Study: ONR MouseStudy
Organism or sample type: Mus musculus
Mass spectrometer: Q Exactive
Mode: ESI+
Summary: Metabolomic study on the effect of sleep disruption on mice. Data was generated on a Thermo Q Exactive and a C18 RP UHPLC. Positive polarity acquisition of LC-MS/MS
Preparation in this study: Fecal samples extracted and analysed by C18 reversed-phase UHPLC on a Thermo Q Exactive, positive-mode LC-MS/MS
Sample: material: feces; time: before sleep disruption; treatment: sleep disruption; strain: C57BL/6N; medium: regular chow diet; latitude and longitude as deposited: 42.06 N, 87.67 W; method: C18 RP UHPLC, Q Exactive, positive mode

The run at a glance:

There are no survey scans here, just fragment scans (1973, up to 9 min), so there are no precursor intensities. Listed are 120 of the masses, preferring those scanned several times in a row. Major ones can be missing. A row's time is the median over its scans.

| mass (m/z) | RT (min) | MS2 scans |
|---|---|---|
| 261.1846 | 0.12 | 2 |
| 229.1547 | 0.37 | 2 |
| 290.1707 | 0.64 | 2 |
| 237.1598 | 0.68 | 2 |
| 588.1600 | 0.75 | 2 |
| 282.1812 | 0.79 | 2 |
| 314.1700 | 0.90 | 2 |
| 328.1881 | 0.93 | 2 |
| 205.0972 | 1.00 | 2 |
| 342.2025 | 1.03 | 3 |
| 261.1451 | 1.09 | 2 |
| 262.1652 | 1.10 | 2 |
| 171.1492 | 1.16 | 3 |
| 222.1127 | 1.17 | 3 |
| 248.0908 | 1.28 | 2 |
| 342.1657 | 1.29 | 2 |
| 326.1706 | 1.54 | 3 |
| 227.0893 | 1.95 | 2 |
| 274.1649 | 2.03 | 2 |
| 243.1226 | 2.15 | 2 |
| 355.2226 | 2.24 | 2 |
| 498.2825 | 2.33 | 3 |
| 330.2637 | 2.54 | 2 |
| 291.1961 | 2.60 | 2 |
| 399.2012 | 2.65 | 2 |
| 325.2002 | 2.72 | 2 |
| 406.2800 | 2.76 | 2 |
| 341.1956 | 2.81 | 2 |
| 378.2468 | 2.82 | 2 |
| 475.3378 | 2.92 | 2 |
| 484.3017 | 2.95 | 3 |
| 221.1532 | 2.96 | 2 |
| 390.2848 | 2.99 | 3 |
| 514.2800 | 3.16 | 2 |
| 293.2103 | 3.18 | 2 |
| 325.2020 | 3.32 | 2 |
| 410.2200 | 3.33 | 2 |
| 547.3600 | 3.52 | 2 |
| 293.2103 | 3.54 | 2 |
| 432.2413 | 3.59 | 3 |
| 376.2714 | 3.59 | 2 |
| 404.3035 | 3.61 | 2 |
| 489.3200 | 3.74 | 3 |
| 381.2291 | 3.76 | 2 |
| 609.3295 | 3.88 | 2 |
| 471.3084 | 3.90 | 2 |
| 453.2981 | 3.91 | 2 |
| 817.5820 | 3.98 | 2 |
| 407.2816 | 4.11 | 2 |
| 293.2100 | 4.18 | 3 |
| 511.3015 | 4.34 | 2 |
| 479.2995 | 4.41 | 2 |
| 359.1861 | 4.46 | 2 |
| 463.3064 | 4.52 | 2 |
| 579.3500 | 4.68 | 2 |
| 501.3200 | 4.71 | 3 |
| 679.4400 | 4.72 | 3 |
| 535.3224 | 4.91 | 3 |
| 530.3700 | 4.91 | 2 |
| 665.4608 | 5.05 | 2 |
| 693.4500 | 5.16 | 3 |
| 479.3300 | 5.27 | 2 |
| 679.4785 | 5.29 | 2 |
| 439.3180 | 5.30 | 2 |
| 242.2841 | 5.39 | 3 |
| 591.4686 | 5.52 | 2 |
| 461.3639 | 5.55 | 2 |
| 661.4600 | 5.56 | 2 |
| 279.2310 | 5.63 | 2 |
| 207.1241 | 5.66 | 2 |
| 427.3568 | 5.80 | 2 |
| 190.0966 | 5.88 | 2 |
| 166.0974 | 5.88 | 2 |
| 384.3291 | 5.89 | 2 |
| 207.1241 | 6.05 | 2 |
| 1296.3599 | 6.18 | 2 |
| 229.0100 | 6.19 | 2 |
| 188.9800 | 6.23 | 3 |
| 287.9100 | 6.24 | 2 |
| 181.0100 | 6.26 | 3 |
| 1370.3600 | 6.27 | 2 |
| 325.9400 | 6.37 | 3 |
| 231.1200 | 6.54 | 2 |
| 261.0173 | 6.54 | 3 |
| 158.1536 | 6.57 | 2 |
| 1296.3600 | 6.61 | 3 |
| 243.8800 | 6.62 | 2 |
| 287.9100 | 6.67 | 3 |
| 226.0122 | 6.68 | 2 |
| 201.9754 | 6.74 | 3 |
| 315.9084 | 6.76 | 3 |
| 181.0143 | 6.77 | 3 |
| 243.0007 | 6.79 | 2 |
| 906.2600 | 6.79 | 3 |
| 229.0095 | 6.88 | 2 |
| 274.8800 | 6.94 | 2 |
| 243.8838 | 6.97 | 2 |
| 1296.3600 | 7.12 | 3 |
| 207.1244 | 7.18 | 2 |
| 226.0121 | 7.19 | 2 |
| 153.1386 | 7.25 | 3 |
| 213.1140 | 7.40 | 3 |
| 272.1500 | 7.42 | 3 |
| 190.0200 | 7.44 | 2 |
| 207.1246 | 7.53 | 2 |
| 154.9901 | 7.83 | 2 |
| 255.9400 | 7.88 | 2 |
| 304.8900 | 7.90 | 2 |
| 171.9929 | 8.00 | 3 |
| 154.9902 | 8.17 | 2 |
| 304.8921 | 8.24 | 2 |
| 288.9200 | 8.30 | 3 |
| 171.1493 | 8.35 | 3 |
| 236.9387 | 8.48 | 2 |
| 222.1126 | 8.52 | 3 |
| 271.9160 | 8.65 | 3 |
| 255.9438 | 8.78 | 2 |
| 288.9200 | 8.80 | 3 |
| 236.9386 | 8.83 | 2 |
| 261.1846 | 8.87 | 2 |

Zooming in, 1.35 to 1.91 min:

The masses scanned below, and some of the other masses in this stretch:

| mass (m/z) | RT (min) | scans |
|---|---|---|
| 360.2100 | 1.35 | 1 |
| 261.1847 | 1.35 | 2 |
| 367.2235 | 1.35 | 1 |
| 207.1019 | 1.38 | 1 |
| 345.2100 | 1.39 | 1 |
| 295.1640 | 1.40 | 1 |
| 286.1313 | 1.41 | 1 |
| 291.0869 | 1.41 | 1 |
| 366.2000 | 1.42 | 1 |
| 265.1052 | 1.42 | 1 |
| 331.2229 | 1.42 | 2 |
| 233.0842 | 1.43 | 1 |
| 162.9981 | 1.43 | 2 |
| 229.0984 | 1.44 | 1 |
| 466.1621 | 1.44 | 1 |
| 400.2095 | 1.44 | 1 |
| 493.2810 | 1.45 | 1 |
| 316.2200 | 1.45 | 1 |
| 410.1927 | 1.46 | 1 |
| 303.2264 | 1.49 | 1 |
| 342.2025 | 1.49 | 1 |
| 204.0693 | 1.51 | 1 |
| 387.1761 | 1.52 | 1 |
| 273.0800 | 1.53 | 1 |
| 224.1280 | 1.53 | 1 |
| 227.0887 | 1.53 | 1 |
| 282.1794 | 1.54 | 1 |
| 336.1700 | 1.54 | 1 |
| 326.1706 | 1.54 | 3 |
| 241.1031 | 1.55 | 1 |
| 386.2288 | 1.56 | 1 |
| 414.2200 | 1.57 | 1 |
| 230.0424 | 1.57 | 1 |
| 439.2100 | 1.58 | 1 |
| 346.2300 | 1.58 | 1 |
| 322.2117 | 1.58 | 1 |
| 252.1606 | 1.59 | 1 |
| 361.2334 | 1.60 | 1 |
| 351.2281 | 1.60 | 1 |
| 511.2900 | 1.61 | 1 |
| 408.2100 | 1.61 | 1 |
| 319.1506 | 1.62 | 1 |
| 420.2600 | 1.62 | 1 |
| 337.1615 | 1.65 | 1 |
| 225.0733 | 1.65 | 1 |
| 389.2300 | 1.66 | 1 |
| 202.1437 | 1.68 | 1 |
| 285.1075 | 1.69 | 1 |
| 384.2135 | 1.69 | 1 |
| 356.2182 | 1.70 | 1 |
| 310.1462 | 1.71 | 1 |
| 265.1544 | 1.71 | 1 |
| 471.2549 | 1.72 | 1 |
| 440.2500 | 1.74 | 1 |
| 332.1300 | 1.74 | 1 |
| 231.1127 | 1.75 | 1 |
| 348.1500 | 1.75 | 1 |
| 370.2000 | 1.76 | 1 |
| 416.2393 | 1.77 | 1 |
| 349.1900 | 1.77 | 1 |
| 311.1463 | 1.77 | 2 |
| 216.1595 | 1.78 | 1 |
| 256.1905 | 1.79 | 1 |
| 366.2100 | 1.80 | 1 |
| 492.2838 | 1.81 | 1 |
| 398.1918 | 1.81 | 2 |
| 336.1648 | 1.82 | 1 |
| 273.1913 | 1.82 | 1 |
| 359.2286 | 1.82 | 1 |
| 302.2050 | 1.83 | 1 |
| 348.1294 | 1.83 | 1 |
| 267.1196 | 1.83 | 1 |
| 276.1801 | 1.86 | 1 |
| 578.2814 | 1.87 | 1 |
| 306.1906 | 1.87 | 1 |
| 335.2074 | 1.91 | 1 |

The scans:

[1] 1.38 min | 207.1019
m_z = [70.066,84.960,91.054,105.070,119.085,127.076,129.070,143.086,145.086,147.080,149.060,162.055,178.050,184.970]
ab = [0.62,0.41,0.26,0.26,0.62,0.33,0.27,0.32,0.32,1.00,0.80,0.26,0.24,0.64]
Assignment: Precursor loses C2H4O2 to 147.080, CH2O2 + H2O to 143.086. Fragments with one fitting formula: 143.086 C11H11+, 129.070 C10H9+, 127.076 C7H11O2+, 119.085 C9H11+, 70.066 C4H8N+. Often a marker: 70.066 (proline immonium); isomers are possible.

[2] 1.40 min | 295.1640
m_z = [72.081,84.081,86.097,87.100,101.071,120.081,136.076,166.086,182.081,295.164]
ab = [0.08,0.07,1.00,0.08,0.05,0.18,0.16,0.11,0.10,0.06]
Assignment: Fragment formulas: 136.076 C8H10NO+, 120.081 C8H10N+, 86.097 C5H12N+. Tentatively H-Leu-Tyr-OH, CC(C)CC(N)C(=O)NC(Cc1ccc(O)cc1)C(=O)O or a related isomer (C15H22N2O4, [M+H]+). Estimated probability 0.61. Class: Carboxylic acids and derivatives.

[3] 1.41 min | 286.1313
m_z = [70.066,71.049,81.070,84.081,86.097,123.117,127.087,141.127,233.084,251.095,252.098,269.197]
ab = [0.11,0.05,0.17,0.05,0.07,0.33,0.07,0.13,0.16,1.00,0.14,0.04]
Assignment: Precursor loses H2O + NH3 to 251.095. Fragments: 251.095 C10H19O5S+, 233.084 C10H17O4S+, 141.127 C9H17O+, 123.117 C9H15+, 81.070 C6H9+, 71.049 C4H7O+. Ion formula probably C10H24NO6S+. Estimated probability 0.70.

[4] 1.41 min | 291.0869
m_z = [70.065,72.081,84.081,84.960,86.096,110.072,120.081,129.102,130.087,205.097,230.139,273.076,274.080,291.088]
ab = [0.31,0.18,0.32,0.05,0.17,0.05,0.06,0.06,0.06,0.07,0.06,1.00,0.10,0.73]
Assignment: Precursor loses H2O to 273.076. Fragments with one fitting formula: 130.087 C6H12NO2+, 86.096 C5H12N+, 84.081 C5H10N+, 72.081 C4H10N+, 70.065 C4H8N+. Often a marker: 86.096 (leucine or isoleucine immonium), 84.081 (lysine or pipecolate immonium), 70.065 (proline immonium); isomers are possible. Tentative formulas, best first: C13H17ClN2NaO2+, score 0.17.

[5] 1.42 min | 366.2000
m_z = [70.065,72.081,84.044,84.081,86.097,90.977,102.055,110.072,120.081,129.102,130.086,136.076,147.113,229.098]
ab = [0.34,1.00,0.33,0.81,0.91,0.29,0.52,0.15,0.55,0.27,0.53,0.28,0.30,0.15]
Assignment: Ion formula probably C18H28N3O5+. Estimated probability 0.56.

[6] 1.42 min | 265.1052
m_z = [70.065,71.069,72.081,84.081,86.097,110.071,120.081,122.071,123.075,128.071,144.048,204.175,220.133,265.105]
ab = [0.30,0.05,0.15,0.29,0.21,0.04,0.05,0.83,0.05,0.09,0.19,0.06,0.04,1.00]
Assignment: Fragments with one fitting formula: 120.081 C8H10N+, 86.097 C5H12N+, 84.081 C5H10N+, 72.081 C4H10N+, 70.065 C4H8N+. Often a marker: 86.097 (leucine or isoleucine immonium), 84.081 (lysine or pipecolate immonium), 70.065 (proline immonium); isomers are possible.

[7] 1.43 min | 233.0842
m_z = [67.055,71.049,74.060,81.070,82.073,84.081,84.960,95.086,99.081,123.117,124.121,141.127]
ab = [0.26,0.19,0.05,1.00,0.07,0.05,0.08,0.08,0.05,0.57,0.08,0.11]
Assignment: Fragments with one fitting formula: 123.117 C9H15+, 95.086 C7H11+, 81.070 C6H9+, 71.049 C4H7O+, 67.055 C5H7+. Tentative formulas, best first: C10H17O4S+, score 0.44.

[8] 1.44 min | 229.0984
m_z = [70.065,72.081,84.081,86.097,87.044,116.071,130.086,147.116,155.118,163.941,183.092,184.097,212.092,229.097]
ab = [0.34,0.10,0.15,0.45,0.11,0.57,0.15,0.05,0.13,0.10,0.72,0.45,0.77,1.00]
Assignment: Ion formula probably C13H13N2O2+. This spectrum alone may not be enough to confirm it.

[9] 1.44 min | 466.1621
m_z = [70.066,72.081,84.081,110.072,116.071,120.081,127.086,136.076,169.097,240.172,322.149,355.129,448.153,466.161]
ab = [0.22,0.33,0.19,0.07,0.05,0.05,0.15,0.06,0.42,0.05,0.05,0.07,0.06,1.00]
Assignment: Precursor loses H2O to 448.153. Fragments with one fitting formula: 136.076 C8H10NO+, 116.071 C5H10NO2+, 84.081 C5H10N+, 72.081 C4H10N+, 70.066 C4H8N+. Often a marker: 84.081 (lysine or pipecolate immonium), 70.066 (proline immonium); isomers are possible. Tentative formulas, best first: C21H25FN3O8+, score 0.15.

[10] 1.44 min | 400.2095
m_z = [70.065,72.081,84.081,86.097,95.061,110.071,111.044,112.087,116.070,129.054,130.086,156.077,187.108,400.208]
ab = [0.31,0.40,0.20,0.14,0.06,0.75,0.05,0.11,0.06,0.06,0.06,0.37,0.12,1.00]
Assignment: Fragments with one fitting formula: 95.061 C5H7N2+, 86.097 C5H12N+, 84.081 C5H10N+, 72.081 C4H10N+, 70.065 C4H8N+. Often a marker: 86.097 (leucine or isoleucine immonium), 84.081 (lysine or pipecolate immonium), 70.065 (proline immonium); isomers are possible.

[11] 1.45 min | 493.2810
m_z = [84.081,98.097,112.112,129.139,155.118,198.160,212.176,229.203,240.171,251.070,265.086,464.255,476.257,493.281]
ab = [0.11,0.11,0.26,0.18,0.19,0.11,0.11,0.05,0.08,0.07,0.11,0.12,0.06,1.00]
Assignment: Assigned ions: 155.118 C8H15N2O+, 112.112 C7H14N+. Tentatively O=C1C2c3cc(ccc3OC2c2ccc(O)cc2)C2CC(O)=NCCCN1CCCCNCCCN2 or a related isomer (C28H36N4O4, [M+H]+). Estimated probability 0.52. Class: 2-arylbenzofuran flavonoids.
Structure candidates for C28H36N4O4 [M+H]+, most likely first: O=C1C2c3cc(ccc3OC2c2ccc(O)cc2)C2CC(O)=NCCCN1CCCCNCCCN2 0.42; O=C1CC2NCCCNCCCCN(CCCN1)C(=O)C1c3c(cccc32)OC1c1ccc(O)cc1 0.13; O=C1CC2NCCCNCCCCN(CCCN1)C(=O)C=Cc1ccc(O)c(c1)Oc1ccc2cc1 0.06; not listed 0.39

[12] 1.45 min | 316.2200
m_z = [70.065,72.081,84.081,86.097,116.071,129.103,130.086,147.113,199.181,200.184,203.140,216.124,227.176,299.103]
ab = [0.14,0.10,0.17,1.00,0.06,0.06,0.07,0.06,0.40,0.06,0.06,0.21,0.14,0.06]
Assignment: Fragments with one fitting formula: 116.071 C5H10NO2+, 86.097 C5H12N+, 84.081 C5H10N+, 72.081 C4H10N+, 70.065 C4H8N+. Often a marker: 86.097 (leucine or isoleucine immonium), 84.081 (lysine or pipecolate immonium); isomers are possible.

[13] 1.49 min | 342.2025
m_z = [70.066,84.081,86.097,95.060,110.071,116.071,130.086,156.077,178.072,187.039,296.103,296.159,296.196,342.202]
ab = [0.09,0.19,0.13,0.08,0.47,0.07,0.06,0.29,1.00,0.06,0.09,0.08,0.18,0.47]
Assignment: Precursor loses CH2O2 to 296.196. Fragments: 156.077 C6H10N3O2+, 110.071 C5H8N3+, 84.081 C5H10N+. Ion formula probably C16H28N3O5+. Estimated probability 0.72.

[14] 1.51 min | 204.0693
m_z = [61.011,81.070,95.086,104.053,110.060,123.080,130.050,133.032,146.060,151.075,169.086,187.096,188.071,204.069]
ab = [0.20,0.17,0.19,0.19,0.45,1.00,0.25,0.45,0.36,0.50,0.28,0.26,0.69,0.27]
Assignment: Fragments with one fitting formula: 130.050 C5H8NO3+, 95.086 C7H11+, 81.070 C6H9+.

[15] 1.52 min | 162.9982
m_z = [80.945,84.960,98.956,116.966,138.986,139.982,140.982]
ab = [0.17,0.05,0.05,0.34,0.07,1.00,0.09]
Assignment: Likely inorganic or metal-containing ion. Estimated probability 0.80.

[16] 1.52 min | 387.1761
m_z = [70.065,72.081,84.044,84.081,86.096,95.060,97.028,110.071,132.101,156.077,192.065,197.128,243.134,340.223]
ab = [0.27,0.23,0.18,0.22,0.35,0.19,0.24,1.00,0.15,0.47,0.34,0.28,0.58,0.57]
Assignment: Fragments with one fitting formula: 95.060 C5H7N2+, 86.096 C5H12N+, 84.081 C5H10N+, 72.081 C4H10N+, 70.065 C4H8N+. Often a marker: 86.096 (leucine or isoleucine immonium), 84.081 (lysine or pipecolate immonium), 70.065 (proline immonium); isomers are possible.

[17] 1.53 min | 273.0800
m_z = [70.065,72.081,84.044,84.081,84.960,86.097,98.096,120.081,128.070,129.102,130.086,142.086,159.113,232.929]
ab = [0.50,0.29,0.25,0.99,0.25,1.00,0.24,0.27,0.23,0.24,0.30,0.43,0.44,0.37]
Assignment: Fragments with one fitting formula: 120.081 C8H10N+, 72.081 C4H10N+, 70.065 C4H8N+. Often a marker: 120.081 (phenylalanine immonium), 70.065 (proline immonium); isomers are possible.

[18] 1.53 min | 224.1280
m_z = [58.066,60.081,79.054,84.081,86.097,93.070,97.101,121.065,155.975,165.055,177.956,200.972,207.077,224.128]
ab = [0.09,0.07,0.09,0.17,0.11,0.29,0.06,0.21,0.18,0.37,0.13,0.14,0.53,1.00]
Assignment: Precursor loses C3H9N to 165.055. Fragment formulas: 165.055 C9H9O3+, 121.065 C8H9O+, 93.070 C7H9+, 84.081 C5H10N+. Ion formula probably C12H18NO3+. Estimated probability 0.54.

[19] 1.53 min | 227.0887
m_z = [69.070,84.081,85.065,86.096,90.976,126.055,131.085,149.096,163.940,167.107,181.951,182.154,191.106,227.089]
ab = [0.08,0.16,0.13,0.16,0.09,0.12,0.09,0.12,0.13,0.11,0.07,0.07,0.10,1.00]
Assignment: Fragments with one fitting formula: 84.081 C5H10N+, 69.070 C5H9+. Often a marker: 84.081 (lysine or pipecolate immonium); isomers are possible.

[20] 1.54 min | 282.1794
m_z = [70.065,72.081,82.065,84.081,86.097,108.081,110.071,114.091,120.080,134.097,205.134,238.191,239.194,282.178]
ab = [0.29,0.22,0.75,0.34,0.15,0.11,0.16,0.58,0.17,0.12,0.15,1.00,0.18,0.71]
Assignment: Ion formula probably C12H25N3NaO3+. This ion alone may not settle the call. Estimated probability 0.54.

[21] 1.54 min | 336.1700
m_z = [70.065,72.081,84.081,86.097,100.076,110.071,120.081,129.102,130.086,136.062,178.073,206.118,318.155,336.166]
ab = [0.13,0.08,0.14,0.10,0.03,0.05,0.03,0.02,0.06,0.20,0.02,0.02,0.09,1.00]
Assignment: Fragments with one fitting formula: 120.081 C8H10N+, 86.097 C5H12N+, 84.081 C5H10N+, 72.081 C4H10N+, 70.065 C4H8N+. Often a marker: 86.097 (leucine or isoleucine immonium), 84.081 (lysine or pipecolate immonium), 70.065 (proline immonium); isomers are possible.

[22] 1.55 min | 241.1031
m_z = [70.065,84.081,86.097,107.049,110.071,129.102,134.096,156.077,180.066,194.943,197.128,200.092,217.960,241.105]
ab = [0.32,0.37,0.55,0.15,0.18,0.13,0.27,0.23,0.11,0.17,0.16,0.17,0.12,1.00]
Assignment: Tentative formulas, best first: C7H17N2O7+, score 0.19.

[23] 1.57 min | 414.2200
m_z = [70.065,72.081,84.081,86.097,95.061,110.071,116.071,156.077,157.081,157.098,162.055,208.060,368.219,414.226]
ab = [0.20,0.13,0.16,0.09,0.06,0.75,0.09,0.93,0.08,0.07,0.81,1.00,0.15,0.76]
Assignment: Fragments with one fitting formula: 116.071 C5H10NO2+, 86.097 C5H12N+, 84.081 C5H10N+, 72.081 C4H10N+, 70.065 C4H8N+. Often a marker: 84.081 (lysine or pipecolate immonium), 70.065 (proline immonium); isomers are possible.

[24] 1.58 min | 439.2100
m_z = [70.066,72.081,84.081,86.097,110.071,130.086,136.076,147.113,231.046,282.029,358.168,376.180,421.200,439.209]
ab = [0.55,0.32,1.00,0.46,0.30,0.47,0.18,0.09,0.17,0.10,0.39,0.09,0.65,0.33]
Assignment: Precursor loses H2O to 421.200. Fragments with one fitting formula: 147.113 C6H15N2O2+, 86.097 C5H12N+, 84.081 C5H10N+, 72.081 C4H10N+, 70.066 C4H8N+. Often a marker: 86.097 (leucine or isoleucine immonium), 84.081 (lysine or pipecolate immonium), 70.066 (proline immonium); isomers are possible.

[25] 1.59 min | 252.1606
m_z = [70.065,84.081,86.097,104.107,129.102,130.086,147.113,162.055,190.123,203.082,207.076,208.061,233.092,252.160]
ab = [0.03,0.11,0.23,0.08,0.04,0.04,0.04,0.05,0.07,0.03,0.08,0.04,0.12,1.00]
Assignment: Fragments with one fitting formula: 104.107 C5H14NO+, 86.097 C5H12N+, 84.081 C5H10N+, 70.065 C4H8N+. Often a marker: 104.107 (choline), 86.097 (leucine or isoleucine immonium), 84.081 (lysine or pipecolate immonium); isomers are possible.

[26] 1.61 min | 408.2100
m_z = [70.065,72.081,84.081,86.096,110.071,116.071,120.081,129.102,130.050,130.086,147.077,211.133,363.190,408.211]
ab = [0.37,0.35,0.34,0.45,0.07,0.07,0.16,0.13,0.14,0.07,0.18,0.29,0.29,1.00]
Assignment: Precursor loses CH3NO to 363.190. Ion formula probably C18H31N3NaO6+. Estimated probability 0.85. Class: Carboxylic acids and derivatives. This ion alone may not settle the call.

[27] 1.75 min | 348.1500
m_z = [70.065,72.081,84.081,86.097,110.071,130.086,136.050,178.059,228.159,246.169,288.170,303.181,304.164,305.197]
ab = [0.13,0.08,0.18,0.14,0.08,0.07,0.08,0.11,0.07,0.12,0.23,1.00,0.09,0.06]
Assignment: Fragments with one fitting formula: 86.097 C5H12N+, 84.081 C5H10N+, 72.081 C4H10N+, 70.065 C4H8N+. Often a marker: 84.081 (lysine or pipecolate immonium); isomers are possible.

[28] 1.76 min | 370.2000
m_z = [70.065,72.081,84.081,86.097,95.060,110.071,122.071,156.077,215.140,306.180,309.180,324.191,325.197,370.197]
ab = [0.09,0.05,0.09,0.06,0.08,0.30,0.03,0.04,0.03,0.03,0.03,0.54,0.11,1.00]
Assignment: Assigned product ions: 324.191 C16H26N3O4+, 110.071 C5H8N3+, 84.081 C5H10N+. C17H28N3O6+; most likely C17H27N3O6 as [M+H]+. No structure assigned. Estimated probability 0.85. Class: Carboxylic acids and derivatives.
Structure candidates for C17H27N3O6 [M+H]+, most likely first: O=C(O)CCCCCCCCC(O)C(=O)NC(Cc1cnc[nH]1)C(=O)O (in silico) 0.09; O=C(O)CCCCCCCC(O)CC(=O)NC(Cc1cnc[nH]1)C(=O)O (in silico) 0.05; not listed 0.86

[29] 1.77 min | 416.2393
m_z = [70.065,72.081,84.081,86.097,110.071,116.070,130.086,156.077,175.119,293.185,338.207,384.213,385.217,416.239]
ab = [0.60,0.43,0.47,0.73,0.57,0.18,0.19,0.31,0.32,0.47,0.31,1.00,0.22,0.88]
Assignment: Precursor loses CH4O to 384.213. Tentative formulas, best first: C19H34N3O7+, score 0.51. Top candidate: [M+H]+ of C19H33N3O7. Assuming C19H34N3O7+: assigned ions: 384.213 C18H30N3O6+, 86.097 C5H12N+, 70.065 C4H8N+.

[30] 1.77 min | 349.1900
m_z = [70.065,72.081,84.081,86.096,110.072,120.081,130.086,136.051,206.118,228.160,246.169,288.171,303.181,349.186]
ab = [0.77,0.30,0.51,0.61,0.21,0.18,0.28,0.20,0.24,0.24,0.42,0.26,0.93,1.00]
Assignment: Fragments with one fitting formula: 120.081 C8H10N+, 86.096 C5H12N+, 84.081 C5H10N+, 72.081 C4H10N+, 70.065 C4H8N+. Often a marker: 120.081 (phenylalanine immonium), 86.096 (leucine or isoleucine immonium), 84.081 (lysine or pipecolate immonium); isomers are possible.

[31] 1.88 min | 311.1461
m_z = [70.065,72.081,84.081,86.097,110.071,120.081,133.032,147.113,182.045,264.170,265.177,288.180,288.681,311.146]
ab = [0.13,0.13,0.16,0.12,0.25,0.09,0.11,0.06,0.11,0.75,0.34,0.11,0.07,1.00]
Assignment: Ion formula probably C12H19N6O4+. This spectrum alone may not be enough to confirm it.

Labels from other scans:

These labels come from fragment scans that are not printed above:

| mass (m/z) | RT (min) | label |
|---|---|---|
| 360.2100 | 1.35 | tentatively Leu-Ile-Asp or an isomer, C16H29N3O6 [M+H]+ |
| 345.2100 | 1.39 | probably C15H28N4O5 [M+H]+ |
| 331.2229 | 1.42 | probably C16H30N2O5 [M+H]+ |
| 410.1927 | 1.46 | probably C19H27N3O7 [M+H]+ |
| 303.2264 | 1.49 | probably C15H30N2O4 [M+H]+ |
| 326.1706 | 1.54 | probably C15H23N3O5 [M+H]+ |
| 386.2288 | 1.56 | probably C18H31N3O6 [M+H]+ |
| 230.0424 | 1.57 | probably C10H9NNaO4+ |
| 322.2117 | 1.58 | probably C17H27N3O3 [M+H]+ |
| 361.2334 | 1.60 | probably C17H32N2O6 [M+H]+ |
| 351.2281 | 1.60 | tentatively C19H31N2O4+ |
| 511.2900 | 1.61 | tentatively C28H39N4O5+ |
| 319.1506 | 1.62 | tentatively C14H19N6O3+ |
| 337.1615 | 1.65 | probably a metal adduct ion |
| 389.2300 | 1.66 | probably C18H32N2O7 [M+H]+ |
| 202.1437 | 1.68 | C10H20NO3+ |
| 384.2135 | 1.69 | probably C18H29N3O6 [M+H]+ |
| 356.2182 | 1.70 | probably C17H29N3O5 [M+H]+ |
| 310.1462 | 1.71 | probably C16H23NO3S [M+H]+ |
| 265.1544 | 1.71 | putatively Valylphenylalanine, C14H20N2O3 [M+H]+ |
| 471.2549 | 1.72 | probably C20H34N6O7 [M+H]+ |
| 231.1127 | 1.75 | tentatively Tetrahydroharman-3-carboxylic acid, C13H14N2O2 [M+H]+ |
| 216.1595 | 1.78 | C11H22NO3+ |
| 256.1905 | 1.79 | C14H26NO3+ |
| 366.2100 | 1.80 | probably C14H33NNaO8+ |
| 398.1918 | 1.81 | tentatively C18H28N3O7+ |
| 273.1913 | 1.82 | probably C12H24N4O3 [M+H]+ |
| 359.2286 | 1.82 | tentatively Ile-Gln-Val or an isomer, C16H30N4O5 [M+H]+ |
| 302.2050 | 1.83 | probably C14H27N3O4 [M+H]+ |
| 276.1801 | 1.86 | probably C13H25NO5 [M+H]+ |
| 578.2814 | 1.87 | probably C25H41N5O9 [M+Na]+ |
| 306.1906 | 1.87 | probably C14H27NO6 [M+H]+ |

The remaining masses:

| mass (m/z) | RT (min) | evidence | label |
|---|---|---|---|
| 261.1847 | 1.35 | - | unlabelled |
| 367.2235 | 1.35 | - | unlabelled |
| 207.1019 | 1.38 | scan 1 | unlabelled |
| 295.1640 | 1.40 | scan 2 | tentatively H-Leu-Tyr-OH or an isomer, C15H22N2O4 [M+H]+ |
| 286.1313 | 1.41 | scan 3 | tentatively C10H24NO6S+ |
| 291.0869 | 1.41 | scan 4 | unlabelled |
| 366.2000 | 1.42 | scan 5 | tentatively C18H28N3O5+ |
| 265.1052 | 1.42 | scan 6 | unlabelled |
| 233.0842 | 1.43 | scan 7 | unlabelled |
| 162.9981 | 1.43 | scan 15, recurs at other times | probably an inorganic or metal-containing ion (perhaps background, or a peak's tail) |
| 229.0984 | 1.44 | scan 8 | tentatively C13H13N2O2+ |
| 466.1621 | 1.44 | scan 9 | unlabelled |
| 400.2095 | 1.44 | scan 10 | unlabelled |
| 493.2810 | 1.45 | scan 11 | tentatively O=C1C2c3cc(ccc3OC2c2ccc(O)cc2)C2CC(O)=NCCCN1CCCCNCCCN2 or an isomer, C28H36N4O4 [M+H]+ |
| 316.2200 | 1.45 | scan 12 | unlabelled |
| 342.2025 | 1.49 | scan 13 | tentatively C16H28N3O5+ |
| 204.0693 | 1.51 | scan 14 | unlabelled |
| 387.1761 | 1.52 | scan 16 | unlabelled |
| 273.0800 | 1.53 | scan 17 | unlabelled |
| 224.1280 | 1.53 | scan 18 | tentatively C12H18NO3+ |
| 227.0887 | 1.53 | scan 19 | unlabelled |
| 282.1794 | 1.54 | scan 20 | tentatively C12H25N3NaO3+ |
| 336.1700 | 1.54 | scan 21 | unlabelled |
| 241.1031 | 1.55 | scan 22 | unlabelled |
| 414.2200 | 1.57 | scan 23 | unlabelled |
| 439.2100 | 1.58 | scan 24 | unlabelled |
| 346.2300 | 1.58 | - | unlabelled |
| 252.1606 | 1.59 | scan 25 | unlabelled |
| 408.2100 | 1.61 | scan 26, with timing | probably [M+Na]+ of the molecule that gives 386.2288 (C18H31N3O6) |
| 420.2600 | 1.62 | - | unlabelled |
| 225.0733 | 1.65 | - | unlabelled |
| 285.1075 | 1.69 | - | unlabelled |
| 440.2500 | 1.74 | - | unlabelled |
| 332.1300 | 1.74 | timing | probably [M+Na]+ of the molecule that gives 310.1462 (C16H23NO3S) |
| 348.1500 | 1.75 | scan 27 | unlabelled |
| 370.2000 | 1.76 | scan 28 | probably C17H27N3O6 [M+H]+ |
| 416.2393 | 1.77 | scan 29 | unlabelled |
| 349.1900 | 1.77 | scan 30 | unlabelled |
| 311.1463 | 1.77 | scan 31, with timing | tentatively C12H19N6O4+, though it may just be [M+K]+ of the molecule that gives 273.1913 (C12H24N4O3) |
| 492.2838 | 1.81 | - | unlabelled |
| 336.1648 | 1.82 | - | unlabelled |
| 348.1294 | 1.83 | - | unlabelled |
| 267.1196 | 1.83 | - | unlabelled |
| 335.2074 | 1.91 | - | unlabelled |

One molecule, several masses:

- At 1.56 min, 2 masses probably come from one molecule, C18H31N3O6: 386.2288 [M+H]+ and 408.2100 [M+Na]+.
- At 1.71 min, 2 masses probably come from one molecule, C16H23NO3S: 310.1462 [M+H]+ and 332.1300 [M+Na]+.